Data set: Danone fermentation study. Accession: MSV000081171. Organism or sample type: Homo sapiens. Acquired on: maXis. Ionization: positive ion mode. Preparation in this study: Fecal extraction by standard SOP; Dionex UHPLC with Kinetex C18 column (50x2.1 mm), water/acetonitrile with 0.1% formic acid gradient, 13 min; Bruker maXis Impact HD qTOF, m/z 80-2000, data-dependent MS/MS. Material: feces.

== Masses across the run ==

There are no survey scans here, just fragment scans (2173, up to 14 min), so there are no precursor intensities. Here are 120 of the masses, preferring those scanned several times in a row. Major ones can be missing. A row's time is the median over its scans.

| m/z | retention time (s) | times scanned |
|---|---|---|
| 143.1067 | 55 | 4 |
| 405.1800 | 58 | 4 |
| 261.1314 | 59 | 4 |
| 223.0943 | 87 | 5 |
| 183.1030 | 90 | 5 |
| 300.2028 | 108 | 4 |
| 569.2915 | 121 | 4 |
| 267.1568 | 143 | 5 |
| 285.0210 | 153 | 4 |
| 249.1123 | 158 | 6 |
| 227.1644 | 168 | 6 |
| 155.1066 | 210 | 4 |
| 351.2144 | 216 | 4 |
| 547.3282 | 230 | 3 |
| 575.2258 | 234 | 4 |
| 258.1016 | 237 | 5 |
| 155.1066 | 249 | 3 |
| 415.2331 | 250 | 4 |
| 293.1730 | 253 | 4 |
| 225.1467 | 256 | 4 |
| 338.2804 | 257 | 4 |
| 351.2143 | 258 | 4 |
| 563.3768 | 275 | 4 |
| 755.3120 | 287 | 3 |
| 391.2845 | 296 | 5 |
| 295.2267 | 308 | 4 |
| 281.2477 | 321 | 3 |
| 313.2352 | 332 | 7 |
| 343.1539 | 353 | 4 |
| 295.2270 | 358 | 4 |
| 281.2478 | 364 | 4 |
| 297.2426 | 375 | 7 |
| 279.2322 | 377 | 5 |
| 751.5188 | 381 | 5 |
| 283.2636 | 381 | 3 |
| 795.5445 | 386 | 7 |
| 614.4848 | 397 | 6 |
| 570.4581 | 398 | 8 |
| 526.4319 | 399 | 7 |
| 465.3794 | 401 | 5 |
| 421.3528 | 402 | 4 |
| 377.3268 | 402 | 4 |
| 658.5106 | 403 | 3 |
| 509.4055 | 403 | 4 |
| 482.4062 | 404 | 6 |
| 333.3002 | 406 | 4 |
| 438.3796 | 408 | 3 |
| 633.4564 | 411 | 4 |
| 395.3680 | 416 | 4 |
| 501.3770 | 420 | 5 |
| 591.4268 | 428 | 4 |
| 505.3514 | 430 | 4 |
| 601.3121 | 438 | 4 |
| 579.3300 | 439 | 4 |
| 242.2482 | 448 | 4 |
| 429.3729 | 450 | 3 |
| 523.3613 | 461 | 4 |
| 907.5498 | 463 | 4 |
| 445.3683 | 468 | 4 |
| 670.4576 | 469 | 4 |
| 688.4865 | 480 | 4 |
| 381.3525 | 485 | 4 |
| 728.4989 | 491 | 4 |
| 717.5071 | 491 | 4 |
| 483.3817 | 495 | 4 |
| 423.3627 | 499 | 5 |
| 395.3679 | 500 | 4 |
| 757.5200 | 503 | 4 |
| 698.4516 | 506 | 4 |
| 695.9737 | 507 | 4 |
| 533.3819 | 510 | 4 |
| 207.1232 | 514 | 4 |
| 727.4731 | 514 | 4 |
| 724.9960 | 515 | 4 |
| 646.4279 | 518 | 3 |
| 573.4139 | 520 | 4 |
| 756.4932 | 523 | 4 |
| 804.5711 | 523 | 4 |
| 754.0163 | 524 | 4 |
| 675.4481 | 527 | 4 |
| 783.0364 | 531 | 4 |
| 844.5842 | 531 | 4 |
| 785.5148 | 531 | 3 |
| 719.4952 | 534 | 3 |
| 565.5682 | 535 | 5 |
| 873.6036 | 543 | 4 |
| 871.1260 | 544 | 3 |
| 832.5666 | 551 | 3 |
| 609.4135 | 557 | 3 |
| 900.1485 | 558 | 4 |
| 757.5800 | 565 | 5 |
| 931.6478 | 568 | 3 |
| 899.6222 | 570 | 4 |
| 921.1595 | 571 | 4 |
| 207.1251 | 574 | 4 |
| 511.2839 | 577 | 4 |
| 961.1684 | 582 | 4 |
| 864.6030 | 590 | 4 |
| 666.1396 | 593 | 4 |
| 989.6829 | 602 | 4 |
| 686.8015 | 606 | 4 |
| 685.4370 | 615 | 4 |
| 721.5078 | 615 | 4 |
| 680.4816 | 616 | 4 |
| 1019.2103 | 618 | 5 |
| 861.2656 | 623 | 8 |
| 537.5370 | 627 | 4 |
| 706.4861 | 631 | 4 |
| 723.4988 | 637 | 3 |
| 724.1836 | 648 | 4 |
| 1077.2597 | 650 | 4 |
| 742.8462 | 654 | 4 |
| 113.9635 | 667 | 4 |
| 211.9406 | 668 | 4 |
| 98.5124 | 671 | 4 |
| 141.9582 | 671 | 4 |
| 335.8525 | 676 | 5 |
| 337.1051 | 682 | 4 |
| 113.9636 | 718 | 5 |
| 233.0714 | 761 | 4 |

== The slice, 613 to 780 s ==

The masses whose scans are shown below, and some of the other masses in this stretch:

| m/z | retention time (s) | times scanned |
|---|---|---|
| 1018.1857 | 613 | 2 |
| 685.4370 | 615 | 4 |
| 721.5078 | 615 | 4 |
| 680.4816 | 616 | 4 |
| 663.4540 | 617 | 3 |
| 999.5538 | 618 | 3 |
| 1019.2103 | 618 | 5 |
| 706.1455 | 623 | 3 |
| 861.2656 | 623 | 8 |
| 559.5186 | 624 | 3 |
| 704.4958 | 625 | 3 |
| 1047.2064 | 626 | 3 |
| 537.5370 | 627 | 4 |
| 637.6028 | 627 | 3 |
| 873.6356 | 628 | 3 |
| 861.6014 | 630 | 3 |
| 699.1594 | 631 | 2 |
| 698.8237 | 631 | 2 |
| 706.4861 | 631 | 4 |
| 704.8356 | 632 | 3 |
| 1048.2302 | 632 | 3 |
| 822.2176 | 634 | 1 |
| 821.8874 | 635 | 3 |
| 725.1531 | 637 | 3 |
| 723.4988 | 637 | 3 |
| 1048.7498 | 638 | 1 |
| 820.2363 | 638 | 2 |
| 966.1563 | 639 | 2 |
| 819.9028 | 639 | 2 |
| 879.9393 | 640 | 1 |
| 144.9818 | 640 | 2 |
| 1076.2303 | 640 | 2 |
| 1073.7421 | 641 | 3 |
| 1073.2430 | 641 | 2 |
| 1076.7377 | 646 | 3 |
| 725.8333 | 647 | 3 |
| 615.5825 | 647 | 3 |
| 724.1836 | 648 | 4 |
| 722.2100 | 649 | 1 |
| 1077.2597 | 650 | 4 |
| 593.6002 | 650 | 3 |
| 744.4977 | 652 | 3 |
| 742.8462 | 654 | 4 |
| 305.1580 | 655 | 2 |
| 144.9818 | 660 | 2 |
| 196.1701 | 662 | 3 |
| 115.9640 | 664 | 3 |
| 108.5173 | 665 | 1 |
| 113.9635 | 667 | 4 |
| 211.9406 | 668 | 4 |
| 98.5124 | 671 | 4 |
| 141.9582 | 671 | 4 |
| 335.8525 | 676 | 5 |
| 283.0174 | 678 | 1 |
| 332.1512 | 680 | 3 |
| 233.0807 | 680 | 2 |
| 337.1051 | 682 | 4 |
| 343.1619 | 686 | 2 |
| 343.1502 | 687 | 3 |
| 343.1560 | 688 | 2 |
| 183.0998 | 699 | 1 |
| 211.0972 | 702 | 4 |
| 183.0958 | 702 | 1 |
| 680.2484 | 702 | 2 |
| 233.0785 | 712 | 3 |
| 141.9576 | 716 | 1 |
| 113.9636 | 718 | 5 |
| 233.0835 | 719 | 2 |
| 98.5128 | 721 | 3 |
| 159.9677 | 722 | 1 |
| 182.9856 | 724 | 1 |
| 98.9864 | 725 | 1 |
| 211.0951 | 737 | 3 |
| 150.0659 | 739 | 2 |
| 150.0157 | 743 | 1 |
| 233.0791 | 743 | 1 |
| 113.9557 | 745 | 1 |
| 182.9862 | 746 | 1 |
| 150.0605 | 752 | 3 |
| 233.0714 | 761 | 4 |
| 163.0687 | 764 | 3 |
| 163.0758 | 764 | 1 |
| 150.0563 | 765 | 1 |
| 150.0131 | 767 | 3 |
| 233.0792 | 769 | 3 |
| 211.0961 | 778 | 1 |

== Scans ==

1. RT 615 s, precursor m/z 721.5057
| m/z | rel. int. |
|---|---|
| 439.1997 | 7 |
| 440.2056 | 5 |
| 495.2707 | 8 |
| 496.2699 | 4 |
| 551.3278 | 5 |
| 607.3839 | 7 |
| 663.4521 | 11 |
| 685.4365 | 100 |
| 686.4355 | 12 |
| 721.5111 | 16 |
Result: Best ion formula, uncertain: C44H70N2O4P+. Another ion of the same compound would help confirm this. Some main peaks are unassigned, so the spectrum may be mixed.

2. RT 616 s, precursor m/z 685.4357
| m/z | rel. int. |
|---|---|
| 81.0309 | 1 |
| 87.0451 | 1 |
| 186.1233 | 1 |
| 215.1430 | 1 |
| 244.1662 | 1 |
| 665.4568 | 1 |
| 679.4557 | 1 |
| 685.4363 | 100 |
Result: Best ion formula, uncertain: C42H63NaO4P+. Another ion of the same compound would help confirm this.

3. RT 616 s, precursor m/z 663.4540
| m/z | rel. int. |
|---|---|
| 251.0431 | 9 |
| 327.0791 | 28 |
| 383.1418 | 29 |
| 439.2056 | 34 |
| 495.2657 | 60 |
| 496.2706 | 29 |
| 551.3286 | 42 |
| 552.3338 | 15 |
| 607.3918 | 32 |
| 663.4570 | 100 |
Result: Level 2: Tris(2,4-di-tert-butylphenyl)phosphate | C42H63O4P | [M+H]+ | CC(C)(C)c1ccc(OP(=O)(Oc2ccc(C(C)(C)C)cc2C(C)(C)C)Oc2ccc(C(C)(C)C)cc2C(C)(C)C)c(C(C)(C)C)c1. Compound class: Organic acids and derivatives / Organic phosphoric acids and derivatives.

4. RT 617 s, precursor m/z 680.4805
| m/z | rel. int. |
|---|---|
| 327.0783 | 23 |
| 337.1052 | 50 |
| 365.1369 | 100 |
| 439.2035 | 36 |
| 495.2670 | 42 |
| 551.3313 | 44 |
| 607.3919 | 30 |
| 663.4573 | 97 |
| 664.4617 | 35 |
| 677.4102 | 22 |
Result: Comes out with scan 3, and together they fit one molecule, C42H63O4P, as [M+H]+ there and [M+NH4]+ here. That would make the ion C42H67NO4P+.

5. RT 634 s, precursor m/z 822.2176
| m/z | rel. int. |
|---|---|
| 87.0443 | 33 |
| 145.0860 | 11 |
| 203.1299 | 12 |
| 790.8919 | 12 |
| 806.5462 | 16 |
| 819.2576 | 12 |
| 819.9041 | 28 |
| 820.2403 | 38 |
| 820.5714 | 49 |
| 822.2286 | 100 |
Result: By mass alone: 145.0860 C7H13O3+, 87.0443 C4H7O2+. No formula scored well. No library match.

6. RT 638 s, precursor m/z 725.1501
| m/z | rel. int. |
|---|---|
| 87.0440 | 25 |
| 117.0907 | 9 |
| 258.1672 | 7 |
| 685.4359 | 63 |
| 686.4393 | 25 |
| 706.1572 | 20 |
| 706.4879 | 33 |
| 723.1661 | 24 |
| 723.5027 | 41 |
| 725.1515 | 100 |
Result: By mass alone: 87.0440 C4H7O2+. No formula scored well. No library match.

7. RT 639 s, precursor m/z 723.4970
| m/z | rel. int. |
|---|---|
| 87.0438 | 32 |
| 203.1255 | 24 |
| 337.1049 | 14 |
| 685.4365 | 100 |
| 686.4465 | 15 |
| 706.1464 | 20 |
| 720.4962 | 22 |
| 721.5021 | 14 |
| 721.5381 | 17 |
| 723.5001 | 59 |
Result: By mass alone: 87.0438 C4H7O2+. No formula scored well. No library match.

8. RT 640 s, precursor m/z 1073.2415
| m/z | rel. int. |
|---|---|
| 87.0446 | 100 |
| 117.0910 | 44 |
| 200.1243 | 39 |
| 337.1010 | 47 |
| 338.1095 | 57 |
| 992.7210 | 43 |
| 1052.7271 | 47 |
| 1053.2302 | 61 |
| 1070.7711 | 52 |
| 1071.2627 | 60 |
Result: Best ion formula, uncertain: C48H49O28+. Some main peaks are unassigned, so the spectrum may be mixed.

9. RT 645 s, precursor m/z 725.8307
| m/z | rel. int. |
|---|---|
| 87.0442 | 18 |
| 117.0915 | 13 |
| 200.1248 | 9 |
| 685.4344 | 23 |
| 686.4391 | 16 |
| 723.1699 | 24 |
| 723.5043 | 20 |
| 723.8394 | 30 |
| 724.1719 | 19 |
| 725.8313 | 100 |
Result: By mass alone: 117.0915 C6H13O2+, 87.0442 C4H7O2+. No formula scored well. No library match.

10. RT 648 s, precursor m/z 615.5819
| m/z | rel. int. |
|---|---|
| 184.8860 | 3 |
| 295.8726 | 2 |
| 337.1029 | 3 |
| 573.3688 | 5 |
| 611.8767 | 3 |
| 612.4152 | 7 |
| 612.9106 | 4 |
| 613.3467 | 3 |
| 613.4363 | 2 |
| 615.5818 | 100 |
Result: Best ion formula, uncertain: C38H76N2NaO2+. Another ion of the same compound would help confirm this.

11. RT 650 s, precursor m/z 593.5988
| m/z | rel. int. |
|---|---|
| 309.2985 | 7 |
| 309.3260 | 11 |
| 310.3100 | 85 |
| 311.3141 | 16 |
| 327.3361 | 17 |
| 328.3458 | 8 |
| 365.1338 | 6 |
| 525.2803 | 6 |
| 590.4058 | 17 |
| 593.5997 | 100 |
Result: Tentatively CCCCCCCCCCCCCCCCCC(=O)NCCNC(=O)CCCCCCCCCCCCCCCCC or a related isomer (C38H76N2O2, [M+H]+). Class: Fatty Acyls.

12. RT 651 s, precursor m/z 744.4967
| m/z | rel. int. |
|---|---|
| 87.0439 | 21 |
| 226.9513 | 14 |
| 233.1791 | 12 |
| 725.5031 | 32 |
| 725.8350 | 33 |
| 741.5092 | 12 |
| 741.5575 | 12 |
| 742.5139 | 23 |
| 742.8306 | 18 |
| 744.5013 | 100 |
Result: By mass alone: 87.0439 C4H7O2+. No formula scored well. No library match.

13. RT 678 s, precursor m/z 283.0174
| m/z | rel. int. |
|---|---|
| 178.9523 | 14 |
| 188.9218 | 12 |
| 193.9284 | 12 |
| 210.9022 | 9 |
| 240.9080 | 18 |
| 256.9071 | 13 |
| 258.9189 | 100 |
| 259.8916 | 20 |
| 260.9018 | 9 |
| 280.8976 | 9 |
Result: Likely inorganic or metal-containing ion.

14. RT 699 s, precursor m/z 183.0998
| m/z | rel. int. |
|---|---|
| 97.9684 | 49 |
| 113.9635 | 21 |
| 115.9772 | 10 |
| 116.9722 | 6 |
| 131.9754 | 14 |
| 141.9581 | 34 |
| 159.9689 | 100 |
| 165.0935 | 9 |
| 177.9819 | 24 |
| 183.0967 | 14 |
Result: Likely inorganic or metal-containing ion.

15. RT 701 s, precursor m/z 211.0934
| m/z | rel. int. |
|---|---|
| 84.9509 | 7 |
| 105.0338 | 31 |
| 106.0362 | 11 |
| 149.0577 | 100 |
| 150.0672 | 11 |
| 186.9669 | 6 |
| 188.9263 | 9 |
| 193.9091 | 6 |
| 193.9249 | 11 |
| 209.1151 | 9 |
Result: Best ion formula, uncertain: C9H16NaO4+. This scan alone may not settle the call.

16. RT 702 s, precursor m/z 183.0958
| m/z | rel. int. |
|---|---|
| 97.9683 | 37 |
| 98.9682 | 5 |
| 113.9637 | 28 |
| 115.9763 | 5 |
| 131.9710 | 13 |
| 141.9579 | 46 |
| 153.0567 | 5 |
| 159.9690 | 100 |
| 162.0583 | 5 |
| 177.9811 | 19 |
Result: Likely inorganic or metal-containing ion.

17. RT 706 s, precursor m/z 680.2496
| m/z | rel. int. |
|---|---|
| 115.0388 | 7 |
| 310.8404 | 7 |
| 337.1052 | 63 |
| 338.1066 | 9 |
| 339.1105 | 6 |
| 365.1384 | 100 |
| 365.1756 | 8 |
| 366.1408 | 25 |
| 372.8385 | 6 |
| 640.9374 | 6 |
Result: Best ion formula, uncertain: C35H35N8O5S+. What was isolated is the M+1 isotope of that ion.

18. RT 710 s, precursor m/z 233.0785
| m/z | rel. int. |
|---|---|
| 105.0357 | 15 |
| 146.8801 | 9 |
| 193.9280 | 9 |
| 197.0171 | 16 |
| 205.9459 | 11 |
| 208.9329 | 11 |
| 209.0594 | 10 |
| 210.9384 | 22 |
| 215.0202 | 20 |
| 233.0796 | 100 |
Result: Composition C11H14NaO4+; not identified further. Another ion of the same compound would help confirm this.

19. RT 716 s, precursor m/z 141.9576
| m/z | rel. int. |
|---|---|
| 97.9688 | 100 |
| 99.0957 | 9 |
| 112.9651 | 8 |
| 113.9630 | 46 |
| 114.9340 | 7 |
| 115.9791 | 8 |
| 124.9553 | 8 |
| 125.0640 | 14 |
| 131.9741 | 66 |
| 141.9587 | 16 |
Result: Likely inorganic or metal-containing ion.

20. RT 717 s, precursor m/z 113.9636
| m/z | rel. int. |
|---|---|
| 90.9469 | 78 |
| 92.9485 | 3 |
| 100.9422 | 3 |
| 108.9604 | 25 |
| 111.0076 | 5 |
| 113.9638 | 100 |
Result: Reads as iron adduct ion (FeC2H4NO+).

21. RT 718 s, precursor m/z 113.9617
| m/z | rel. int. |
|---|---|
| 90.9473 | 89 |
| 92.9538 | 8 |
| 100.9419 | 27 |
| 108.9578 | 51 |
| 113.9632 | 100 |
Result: Likely inorganic or metal-containing ion. This scan alone may not settle the call.

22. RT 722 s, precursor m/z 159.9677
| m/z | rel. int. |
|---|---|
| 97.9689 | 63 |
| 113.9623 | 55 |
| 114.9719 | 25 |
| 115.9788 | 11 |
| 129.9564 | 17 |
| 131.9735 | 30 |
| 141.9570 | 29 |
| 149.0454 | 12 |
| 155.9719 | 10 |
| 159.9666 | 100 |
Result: Neutral losses: H2O to 141.9570, CO to 131.9735, CH2O to 129.9564, CH2O2 to 113.9623. No formula scored well. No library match.

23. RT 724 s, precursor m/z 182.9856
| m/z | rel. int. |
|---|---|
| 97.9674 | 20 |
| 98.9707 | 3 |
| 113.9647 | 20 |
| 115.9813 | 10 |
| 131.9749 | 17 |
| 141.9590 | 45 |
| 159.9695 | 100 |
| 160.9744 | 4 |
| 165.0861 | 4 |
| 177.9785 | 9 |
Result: Likely inorganic or metal-containing ion.

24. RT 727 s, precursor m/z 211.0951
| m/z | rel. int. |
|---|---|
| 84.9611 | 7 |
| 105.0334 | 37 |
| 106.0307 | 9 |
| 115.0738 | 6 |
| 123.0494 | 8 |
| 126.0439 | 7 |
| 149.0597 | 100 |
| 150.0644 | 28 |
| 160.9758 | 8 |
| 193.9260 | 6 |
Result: Best ion formula, uncertain: C9H16NaO4+. This scan alone may not settle the call.

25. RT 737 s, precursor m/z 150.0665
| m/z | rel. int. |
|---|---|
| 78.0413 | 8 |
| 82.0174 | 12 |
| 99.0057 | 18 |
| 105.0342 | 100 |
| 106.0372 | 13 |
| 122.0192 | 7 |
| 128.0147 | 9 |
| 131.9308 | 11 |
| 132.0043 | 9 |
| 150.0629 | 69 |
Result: Composition C7H8N3O+; not identified further. This scan alone may not settle the call.

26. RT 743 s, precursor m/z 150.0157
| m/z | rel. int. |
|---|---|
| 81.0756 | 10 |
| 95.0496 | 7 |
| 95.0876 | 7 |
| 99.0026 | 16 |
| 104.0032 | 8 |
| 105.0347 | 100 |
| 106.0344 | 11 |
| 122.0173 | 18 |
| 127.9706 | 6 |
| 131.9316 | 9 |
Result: No formula scored well. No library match.

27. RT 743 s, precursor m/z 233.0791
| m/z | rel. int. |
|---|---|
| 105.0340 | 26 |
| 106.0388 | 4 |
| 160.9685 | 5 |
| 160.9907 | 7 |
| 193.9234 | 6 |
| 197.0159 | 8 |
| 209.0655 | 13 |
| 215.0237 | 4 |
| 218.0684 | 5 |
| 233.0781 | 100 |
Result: Best ion formula, uncertain: C11H14NaO4+. Another ion of the same compound would help confirm this.

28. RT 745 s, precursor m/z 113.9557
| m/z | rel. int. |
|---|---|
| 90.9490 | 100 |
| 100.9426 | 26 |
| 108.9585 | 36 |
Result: Likely inorganic or metal-containing ion. This scan alone may not settle the call.

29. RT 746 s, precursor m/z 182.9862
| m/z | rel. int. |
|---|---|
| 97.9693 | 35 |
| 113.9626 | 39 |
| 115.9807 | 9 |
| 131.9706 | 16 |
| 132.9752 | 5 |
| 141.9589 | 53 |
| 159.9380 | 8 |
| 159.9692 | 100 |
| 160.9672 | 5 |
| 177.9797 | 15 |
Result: Likely inorganic or metal-containing ion.

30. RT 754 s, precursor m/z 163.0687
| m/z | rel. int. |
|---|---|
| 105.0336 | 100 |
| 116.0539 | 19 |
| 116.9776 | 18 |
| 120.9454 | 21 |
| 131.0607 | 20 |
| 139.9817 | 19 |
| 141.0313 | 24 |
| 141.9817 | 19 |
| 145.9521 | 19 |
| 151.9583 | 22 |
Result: No formula scored well. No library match.

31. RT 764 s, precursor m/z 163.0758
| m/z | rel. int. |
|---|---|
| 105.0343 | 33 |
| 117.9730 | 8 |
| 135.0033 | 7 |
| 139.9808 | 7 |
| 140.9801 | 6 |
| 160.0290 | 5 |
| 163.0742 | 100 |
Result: C10H11O2+; most likely C10H10O2 as [M+H]+. No structure assigned.
Structure candidates for C10H10O2 [M+H]+, most likely first:
Allyl benzoate, C=CCOC(=O)c1ccccc1, p=0.33
Benzoylacetone, CC(=O)CC(=O)c1ccccc1, p=0.04
none of these, p=0.63

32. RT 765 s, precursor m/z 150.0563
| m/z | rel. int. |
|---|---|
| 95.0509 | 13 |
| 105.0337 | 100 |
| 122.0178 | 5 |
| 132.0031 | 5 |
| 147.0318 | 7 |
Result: Best ion formula, uncertain: C8H8NO2+.

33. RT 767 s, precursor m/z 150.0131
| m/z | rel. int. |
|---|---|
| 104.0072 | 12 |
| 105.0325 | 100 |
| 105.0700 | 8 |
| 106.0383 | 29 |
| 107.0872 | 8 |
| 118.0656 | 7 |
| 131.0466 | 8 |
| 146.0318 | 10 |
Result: Neutral losses: CH2O2 to 104.0072. No formula scored well. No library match.

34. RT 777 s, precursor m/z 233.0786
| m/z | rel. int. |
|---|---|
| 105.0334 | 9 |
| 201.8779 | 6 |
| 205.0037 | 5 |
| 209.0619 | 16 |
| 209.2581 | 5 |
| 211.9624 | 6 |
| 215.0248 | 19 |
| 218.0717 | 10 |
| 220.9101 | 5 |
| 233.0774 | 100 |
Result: Best ion formula, uncertain: C11H14NaO4+. This scan alone may not settle the call.

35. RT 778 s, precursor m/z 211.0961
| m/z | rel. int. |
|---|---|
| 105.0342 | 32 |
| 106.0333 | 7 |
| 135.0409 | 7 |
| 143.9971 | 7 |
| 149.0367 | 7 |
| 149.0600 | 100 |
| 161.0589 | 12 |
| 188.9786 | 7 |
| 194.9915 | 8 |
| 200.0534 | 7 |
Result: C11H15O4+; most likely C11H14O4 as [M+H]+. No structure assigned.
Structure candidates for C11H14O4 [M+H]+, most likely first:
2-(2-Hydroxyethoxy)ethyl benzoate, O=C(OCCOCCO)c1ccccc1, p=0.44
none of these, p=0.56

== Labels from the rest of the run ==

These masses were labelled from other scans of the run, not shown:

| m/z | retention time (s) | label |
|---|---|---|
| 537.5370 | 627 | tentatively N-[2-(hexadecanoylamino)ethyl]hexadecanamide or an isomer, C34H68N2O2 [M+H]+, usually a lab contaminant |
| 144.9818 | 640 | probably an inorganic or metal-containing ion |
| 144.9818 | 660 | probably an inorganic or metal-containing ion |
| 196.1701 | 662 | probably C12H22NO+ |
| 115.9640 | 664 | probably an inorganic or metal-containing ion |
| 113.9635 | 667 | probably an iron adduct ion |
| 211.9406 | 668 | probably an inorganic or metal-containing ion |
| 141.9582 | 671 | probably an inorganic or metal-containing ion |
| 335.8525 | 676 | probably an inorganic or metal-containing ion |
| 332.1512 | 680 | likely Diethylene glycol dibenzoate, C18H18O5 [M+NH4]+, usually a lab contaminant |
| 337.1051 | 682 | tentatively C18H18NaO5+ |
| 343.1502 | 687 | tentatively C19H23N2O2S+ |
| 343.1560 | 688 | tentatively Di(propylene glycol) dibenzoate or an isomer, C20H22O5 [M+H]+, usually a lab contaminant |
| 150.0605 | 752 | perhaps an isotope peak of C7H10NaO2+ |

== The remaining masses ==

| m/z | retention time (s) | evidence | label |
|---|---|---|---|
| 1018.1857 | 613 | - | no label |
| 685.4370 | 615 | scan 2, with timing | probably [M+Na]+ of the molecule that gives 663.4540 (putatively Tris(2,4-di-tert-butylphenyl)phosphate), usually a lab contaminant |
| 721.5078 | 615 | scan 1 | tentatively C44H70N2O4P+ (the spectrum may be mixed) |
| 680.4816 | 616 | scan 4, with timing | probably [M+NH4]+ of the molecule that gives 663.4540 (putatively Tris(2,4-di-tert-butylphenyl)phosphate), usually a lab contaminant |
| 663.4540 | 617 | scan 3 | putatively Tris(2,4-di-tert-butylphenyl)phosphate, C42H63O4P [M+H]+, usually a lab contaminant |
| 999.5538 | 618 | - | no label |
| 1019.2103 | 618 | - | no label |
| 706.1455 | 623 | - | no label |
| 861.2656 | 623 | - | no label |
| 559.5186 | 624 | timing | probably [M+Na]+ of the molecule that gives 537.5370 (tentatively N-[2-(hexadecanoylamino)ethyl]hexadecanamide or an isomer), usually a lab contaminant |
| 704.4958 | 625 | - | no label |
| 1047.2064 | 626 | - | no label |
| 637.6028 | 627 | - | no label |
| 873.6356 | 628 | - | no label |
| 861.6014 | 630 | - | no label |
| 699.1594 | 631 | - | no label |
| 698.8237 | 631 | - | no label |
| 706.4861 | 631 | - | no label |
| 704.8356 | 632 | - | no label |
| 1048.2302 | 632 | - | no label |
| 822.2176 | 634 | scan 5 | no label |
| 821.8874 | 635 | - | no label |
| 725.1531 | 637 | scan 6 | no label |
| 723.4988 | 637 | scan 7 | no label |
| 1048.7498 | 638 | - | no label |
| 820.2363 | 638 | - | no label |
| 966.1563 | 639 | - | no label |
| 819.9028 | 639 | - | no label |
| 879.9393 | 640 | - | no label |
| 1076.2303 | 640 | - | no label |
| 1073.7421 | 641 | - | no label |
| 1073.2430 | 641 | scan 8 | tentatively C48H49O28+ (the spectrum may be mixed) |
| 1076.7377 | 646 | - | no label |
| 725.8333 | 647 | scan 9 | no label |
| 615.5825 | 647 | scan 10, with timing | probably [M+Na]+ of the molecule that gives 593.6002 (C38H76N2O2), usually a lab contaminant |
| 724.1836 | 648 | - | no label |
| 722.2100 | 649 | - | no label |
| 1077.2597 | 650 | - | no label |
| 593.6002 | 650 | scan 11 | tentatively CCCCCCCCCCCCCCCCCC(=O)NCCNC(=O)CCCCCCCCCCCCCCCCC or an isomer, C38H76N2O2 [M+H]+, usually a lab contaminant |
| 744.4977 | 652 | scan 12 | no label |
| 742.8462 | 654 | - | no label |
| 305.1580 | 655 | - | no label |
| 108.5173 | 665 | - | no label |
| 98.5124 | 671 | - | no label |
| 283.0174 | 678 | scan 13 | probably an inorganic or metal-containing ion |
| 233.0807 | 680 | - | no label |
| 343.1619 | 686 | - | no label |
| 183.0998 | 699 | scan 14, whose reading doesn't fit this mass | no label |
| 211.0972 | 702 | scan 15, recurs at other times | tentatively C9H16NaO4+ (perhaps background, or a peak's tail) |
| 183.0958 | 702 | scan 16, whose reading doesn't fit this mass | no label |
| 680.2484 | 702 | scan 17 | perhaps an isotope peak of C35H35N8O5S+ |
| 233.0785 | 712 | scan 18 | probably C11H14NaO4+ |
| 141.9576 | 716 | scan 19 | probably an inorganic or metal-containing ion |
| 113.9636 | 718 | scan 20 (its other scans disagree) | probably an iron adduct ion |
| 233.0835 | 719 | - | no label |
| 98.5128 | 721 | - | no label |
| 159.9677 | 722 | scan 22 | no label |
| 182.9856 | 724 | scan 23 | probably an inorganic or metal-containing ion |
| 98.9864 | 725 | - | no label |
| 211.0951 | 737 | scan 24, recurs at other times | tentatively C9H16NaO4+ (perhaps background, or a peak's tail) |
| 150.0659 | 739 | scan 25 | probably C7H8N3O+ |
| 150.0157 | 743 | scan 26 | no label |
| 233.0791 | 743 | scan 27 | tentatively C11H14NaO4+ |
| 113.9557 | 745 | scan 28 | probably an inorganic or metal-containing ion |
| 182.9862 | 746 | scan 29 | probably an inorganic or metal-containing ion |
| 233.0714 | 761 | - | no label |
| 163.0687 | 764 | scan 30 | no label |
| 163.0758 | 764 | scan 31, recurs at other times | probably C10H10O2 [M+H]+ (perhaps background, or a peak's tail) |
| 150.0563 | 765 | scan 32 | tentatively C8H8NO2+ |
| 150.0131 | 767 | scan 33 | no label |
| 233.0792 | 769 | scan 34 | tentatively C11H14NaO4+ |
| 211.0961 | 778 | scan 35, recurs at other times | probably C11H14O4 [M+H]+ (perhaps background, or a peak's tail) |

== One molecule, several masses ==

- At 617 s, 3 masses probably come from one molecule, putatively Tris(2,4-di-tert-butylphenyl)phosphate (C42H63O4P), usually a lab contaminant: 663.4540 [M+H]+, 685.4370 [M+Na]+ and 680.4816 [M+NH4]+.
- At 627 s, 2 masses probably come from one molecule, tentatively N-[2-(hexadecanoylamino)ethyl]hexadecanamide or an isomer (C34H68N2O2), usually a lab contaminant: 537.5370 [M+H]+ and 559.5186 [M+Na]+.
- At 650 s, 2 masses probably come from one molecule, tentatively CCCCCCCCCCCCCCCCCC(=O)NCCNC(=O)CCCCCCCCCCCCCCCCC or an isomer (C38H76N2O2), usually a lab contaminant: 593.6002 [M+H]+ and 615.5825 [M+Na]+.